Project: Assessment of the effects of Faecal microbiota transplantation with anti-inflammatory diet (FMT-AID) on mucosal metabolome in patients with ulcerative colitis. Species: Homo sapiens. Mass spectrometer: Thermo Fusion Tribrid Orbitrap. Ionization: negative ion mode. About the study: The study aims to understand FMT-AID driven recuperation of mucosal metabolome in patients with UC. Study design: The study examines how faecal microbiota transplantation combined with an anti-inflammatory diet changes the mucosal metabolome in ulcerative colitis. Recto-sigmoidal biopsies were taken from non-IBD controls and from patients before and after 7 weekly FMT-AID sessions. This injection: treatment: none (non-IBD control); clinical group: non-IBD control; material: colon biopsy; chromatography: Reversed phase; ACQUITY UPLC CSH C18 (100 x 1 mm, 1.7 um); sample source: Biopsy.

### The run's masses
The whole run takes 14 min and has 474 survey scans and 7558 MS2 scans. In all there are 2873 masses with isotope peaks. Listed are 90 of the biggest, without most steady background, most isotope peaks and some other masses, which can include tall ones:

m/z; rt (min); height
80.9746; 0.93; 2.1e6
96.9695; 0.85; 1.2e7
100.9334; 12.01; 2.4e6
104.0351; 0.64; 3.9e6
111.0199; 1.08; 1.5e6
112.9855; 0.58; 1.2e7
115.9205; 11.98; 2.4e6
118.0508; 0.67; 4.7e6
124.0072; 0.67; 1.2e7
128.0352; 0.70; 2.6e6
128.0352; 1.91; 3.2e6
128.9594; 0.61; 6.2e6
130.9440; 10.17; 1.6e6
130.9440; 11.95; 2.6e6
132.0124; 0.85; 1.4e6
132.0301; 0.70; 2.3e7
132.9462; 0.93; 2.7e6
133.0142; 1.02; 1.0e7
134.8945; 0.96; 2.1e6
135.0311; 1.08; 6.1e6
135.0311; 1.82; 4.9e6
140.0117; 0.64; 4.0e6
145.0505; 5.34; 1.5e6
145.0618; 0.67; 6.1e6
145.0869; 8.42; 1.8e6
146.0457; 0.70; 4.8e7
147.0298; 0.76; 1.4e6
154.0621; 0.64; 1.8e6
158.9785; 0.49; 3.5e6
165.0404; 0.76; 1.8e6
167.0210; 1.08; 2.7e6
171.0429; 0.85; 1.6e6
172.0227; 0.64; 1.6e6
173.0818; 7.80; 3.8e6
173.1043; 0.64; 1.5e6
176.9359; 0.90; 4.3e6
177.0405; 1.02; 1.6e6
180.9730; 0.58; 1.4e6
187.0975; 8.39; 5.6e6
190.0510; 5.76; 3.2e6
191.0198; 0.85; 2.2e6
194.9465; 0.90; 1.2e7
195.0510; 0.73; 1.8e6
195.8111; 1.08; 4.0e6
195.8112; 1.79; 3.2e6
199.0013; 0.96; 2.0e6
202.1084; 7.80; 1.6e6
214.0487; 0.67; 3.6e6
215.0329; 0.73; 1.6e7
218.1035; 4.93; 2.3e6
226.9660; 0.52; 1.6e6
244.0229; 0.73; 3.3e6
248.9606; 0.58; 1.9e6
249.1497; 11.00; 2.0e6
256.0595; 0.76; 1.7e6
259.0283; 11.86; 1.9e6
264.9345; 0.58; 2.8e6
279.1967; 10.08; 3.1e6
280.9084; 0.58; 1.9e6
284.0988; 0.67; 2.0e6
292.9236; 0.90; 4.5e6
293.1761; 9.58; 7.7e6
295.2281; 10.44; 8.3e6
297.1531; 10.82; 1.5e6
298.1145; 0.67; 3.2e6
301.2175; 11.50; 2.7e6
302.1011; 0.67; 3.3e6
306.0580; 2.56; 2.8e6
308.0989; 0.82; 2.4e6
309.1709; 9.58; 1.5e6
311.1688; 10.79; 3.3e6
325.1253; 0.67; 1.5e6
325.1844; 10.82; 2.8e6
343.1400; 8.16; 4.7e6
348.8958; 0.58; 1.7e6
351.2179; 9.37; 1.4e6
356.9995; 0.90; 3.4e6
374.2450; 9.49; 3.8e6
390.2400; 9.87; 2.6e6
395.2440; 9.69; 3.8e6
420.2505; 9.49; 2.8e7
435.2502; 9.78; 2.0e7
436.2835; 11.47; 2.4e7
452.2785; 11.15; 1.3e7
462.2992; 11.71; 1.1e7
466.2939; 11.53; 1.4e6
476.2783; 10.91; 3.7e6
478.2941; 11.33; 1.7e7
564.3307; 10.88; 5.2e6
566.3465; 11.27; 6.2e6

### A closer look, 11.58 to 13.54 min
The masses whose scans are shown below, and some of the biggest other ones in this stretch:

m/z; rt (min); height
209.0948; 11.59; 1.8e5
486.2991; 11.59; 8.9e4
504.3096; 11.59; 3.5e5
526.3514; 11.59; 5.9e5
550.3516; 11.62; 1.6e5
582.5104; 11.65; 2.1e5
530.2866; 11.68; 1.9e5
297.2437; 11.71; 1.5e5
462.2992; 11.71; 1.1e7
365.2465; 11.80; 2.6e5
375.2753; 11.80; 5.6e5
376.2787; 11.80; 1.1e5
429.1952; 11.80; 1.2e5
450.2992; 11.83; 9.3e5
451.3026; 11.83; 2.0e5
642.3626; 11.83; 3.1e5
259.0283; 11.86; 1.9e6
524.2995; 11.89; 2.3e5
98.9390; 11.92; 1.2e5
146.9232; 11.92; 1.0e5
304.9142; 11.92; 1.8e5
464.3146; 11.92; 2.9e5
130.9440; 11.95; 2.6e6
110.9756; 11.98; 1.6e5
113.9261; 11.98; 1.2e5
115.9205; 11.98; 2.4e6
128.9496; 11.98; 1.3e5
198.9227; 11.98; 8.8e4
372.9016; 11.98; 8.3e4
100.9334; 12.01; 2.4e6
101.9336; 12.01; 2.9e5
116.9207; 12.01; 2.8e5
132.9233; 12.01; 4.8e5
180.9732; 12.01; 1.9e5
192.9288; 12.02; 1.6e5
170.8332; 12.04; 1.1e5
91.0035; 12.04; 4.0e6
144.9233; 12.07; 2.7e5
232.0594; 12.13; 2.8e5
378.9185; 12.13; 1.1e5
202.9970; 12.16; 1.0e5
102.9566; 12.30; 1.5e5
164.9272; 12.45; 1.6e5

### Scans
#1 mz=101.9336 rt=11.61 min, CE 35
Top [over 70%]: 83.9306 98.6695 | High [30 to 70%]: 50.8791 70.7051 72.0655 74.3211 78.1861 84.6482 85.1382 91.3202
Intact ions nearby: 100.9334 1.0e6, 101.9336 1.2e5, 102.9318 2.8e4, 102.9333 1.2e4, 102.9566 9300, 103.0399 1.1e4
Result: Likely inorganic or metal-containing ion. This scan alone may not settle the call. Estimated probability 0.78.

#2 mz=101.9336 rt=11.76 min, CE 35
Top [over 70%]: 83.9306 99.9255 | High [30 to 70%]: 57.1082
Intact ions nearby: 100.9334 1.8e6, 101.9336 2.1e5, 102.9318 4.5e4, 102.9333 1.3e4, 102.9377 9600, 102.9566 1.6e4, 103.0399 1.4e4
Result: Likely inorganic or metal-containing ion. This scan alone may not settle the call. Estimated probability 0.78.

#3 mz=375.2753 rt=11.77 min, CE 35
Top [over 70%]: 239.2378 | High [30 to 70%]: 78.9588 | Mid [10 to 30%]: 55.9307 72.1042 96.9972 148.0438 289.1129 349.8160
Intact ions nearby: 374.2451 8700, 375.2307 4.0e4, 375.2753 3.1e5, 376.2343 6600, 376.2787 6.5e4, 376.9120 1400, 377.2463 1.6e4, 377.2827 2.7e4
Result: The ion is C20H39O6-.

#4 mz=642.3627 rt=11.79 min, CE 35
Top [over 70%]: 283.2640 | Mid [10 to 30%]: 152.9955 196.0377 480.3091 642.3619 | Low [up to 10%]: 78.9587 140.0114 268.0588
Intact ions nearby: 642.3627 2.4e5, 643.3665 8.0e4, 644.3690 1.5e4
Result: The ion is C29H57NO12P-. Estimated probability 0.99. Likely class: Glycerophospholipids.
Peak assignments: 642.3619 C29H57NO12P- precursor; 480.3091 C23H47NO7P-; 283.2640 C18H35O2-; 196.0377 C5H11NO5P-; 152.9955 C3H6O5P-; 78.9587 O3P-

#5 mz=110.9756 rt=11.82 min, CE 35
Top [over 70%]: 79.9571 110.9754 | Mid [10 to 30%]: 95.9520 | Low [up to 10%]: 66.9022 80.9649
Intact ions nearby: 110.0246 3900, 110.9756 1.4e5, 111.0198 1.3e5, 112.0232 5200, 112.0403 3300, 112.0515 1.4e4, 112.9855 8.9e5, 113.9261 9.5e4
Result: Likely Methyl bisulfate, COS(=O)(=O)O (CH4O4S, [M-H]-). Estimated probability 0.81. Likely class: Organic sulfuric acids and derivatives.
Peak assignments: 110.9754 CH3O4S- precursor; 80.9649 HO3S-
Structure candidates for CH4O4S [M-H]-, most likely first: Methyl bisulfate, COS(=O)(=O)O, p=81%; not listed, p=19%

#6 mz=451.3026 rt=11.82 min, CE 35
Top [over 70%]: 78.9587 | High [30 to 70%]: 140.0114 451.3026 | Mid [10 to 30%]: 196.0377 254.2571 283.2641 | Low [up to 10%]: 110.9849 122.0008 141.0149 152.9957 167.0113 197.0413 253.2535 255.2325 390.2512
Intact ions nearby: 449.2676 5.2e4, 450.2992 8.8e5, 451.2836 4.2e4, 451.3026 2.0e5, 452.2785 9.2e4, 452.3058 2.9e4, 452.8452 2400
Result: Probably LPE O-17:1, C22H46NO6P, as [M-H]-. What was isolated is the M+1 isotope of that ion. Estimated probability 0.83.

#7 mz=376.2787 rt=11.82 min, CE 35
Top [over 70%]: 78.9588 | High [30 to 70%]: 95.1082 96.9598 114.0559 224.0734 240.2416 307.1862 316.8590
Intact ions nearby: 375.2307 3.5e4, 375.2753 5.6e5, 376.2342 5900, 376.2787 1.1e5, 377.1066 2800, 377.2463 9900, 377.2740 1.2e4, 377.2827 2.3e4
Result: The ion is C20H39O6-. What was isolated is the M+1 isotope of that ion.

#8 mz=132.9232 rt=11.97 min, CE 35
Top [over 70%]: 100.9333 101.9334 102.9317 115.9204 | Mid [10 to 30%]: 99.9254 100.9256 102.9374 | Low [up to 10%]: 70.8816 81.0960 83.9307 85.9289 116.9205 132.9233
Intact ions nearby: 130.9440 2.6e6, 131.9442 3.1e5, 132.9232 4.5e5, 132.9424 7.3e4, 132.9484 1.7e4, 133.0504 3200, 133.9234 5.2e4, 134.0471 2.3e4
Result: Likely inorganic or metal-containing ion. Estimated probability 0.80.

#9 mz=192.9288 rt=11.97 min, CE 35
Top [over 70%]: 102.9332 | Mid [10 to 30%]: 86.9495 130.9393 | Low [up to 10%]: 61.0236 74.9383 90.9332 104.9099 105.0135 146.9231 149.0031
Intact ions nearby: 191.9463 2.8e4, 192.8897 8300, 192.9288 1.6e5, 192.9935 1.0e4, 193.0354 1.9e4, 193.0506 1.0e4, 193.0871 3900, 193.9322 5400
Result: Likely inorganic or metal-containing ion. Estimated probability 0.80.

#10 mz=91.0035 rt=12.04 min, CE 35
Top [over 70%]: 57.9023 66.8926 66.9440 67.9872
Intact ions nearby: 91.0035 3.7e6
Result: Likely inorganic or metal-containing ion. Estimated probability 0.65.

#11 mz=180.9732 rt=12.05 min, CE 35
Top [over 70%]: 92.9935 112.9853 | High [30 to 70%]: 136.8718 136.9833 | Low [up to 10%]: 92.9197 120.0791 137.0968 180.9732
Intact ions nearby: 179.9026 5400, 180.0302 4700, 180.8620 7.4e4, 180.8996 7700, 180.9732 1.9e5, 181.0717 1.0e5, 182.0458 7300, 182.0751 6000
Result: [M-H+HCOONa]- of C2HF3O2; best candidate, uncertain: Trifluoroacetic acid, O=C(O)C(F)(F)F. Another ion of the same compound would help confirm this. Estimated probability 0.68. The spectrum may be mixed.
Peak assignments: 180.9732 C3HF3NaO4- precursor; 136.9833 C2HF3NaO2-; 112.9853 C2F3O2-

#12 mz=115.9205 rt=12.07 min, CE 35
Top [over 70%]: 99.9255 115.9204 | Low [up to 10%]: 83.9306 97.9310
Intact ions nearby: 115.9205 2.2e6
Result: Likely inorganic or metal-containing ion. This scan alone may not settle the call. Estimated probability 0.78.

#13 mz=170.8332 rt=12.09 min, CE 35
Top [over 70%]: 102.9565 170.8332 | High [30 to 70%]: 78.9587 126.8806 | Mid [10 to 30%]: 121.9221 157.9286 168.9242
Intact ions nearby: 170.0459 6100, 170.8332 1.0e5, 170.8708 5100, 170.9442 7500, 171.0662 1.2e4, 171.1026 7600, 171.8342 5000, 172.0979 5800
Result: Likely inorganic or metal-containing ion. This scan alone may not settle the call. Estimated probability 0.78.

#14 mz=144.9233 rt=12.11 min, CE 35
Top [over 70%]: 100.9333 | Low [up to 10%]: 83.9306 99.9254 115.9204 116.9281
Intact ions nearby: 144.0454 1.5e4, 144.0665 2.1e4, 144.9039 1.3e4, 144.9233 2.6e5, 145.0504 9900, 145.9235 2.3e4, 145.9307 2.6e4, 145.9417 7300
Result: Likely inorganic or metal-containing ion. Estimated probability 0.80.

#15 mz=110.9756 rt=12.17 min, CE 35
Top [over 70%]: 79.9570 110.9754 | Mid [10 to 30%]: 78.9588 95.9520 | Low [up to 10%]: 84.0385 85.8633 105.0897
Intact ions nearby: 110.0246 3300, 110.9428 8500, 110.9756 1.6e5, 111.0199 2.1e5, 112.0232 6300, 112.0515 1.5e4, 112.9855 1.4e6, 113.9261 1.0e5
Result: Reads as magnesium adduct ion (MgC3H3OS-). Estimated probability 0.68. The spectrum may be mixed.

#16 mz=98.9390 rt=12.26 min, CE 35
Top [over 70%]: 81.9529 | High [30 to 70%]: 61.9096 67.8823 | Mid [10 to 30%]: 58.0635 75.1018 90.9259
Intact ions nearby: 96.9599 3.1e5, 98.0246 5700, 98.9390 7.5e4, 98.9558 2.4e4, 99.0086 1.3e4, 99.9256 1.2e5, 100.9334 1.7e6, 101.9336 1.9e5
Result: Likely inorganic or metal-containing ion. Estimated probability 0.65.

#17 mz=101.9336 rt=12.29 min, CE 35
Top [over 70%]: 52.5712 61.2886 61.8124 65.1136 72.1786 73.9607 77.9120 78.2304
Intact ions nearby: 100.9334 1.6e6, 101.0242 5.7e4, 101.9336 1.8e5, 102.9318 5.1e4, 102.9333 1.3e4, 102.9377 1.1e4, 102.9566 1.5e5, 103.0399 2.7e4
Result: Likely inorganic or metal-containing ion. This scan alone may not settle the call. Estimated probability 0.78.

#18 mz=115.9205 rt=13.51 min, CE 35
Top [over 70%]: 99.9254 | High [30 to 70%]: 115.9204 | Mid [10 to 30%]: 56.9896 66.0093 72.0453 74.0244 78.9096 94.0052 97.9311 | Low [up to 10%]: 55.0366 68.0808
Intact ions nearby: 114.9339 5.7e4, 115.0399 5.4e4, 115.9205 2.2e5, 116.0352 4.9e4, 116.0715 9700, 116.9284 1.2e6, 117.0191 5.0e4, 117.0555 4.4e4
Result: Likely inorganic or metal-containing ion. This scan alone may not settle the call. Estimated probability 0.78.

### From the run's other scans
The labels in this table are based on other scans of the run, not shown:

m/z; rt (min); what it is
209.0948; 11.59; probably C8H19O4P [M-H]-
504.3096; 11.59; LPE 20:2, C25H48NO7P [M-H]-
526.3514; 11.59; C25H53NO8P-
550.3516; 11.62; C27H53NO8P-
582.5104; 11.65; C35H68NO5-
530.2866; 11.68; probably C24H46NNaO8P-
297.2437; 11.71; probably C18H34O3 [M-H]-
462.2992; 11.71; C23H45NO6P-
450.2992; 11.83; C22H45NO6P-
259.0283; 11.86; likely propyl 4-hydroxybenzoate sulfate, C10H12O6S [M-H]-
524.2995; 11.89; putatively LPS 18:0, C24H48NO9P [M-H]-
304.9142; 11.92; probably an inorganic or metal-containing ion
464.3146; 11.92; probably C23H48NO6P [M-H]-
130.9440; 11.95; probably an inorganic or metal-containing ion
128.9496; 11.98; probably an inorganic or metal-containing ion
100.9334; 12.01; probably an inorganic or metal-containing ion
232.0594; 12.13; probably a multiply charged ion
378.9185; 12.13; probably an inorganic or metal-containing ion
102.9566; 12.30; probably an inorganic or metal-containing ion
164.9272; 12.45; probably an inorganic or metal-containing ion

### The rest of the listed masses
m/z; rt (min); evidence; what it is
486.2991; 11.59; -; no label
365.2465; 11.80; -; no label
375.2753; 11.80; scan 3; probably C20H39O6-
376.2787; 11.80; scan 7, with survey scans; probably an isotope peak of 375.2753
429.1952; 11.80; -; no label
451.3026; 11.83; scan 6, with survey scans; probably an isotope peak of 450.2992
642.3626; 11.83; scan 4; C29H57NO12P-
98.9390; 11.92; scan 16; probably an inorganic or metal-containing ion
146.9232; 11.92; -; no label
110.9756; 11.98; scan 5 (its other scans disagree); likely Methyl bisulfate, CH4O4S [M-H]-
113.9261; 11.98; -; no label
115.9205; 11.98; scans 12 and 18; probably an inorganic or metal-containing ion
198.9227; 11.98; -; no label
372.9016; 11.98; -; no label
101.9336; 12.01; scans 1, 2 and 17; probably an inorganic or metal-containing ion
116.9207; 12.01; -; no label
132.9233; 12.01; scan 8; probably an inorganic or metal-containing ion
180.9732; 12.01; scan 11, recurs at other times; tentatively Trifluoroacetic acid, C2HF3O2 [M-H+HCOONa]- (the spectrum may be mixed), usually a lab contaminant (perhaps background, or a peak's tail)
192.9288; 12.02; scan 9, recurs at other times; probably an inorganic or metal-containing ion (perhaps background, or a peak's tail)
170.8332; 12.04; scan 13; probably an inorganic or metal-containing ion
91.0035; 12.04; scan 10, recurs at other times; probably an inorganic or metal-containing ion (perhaps background, or a peak's tail)
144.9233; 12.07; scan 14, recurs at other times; probably an inorganic or metal-containing ion (perhaps background, or a peak's tail)
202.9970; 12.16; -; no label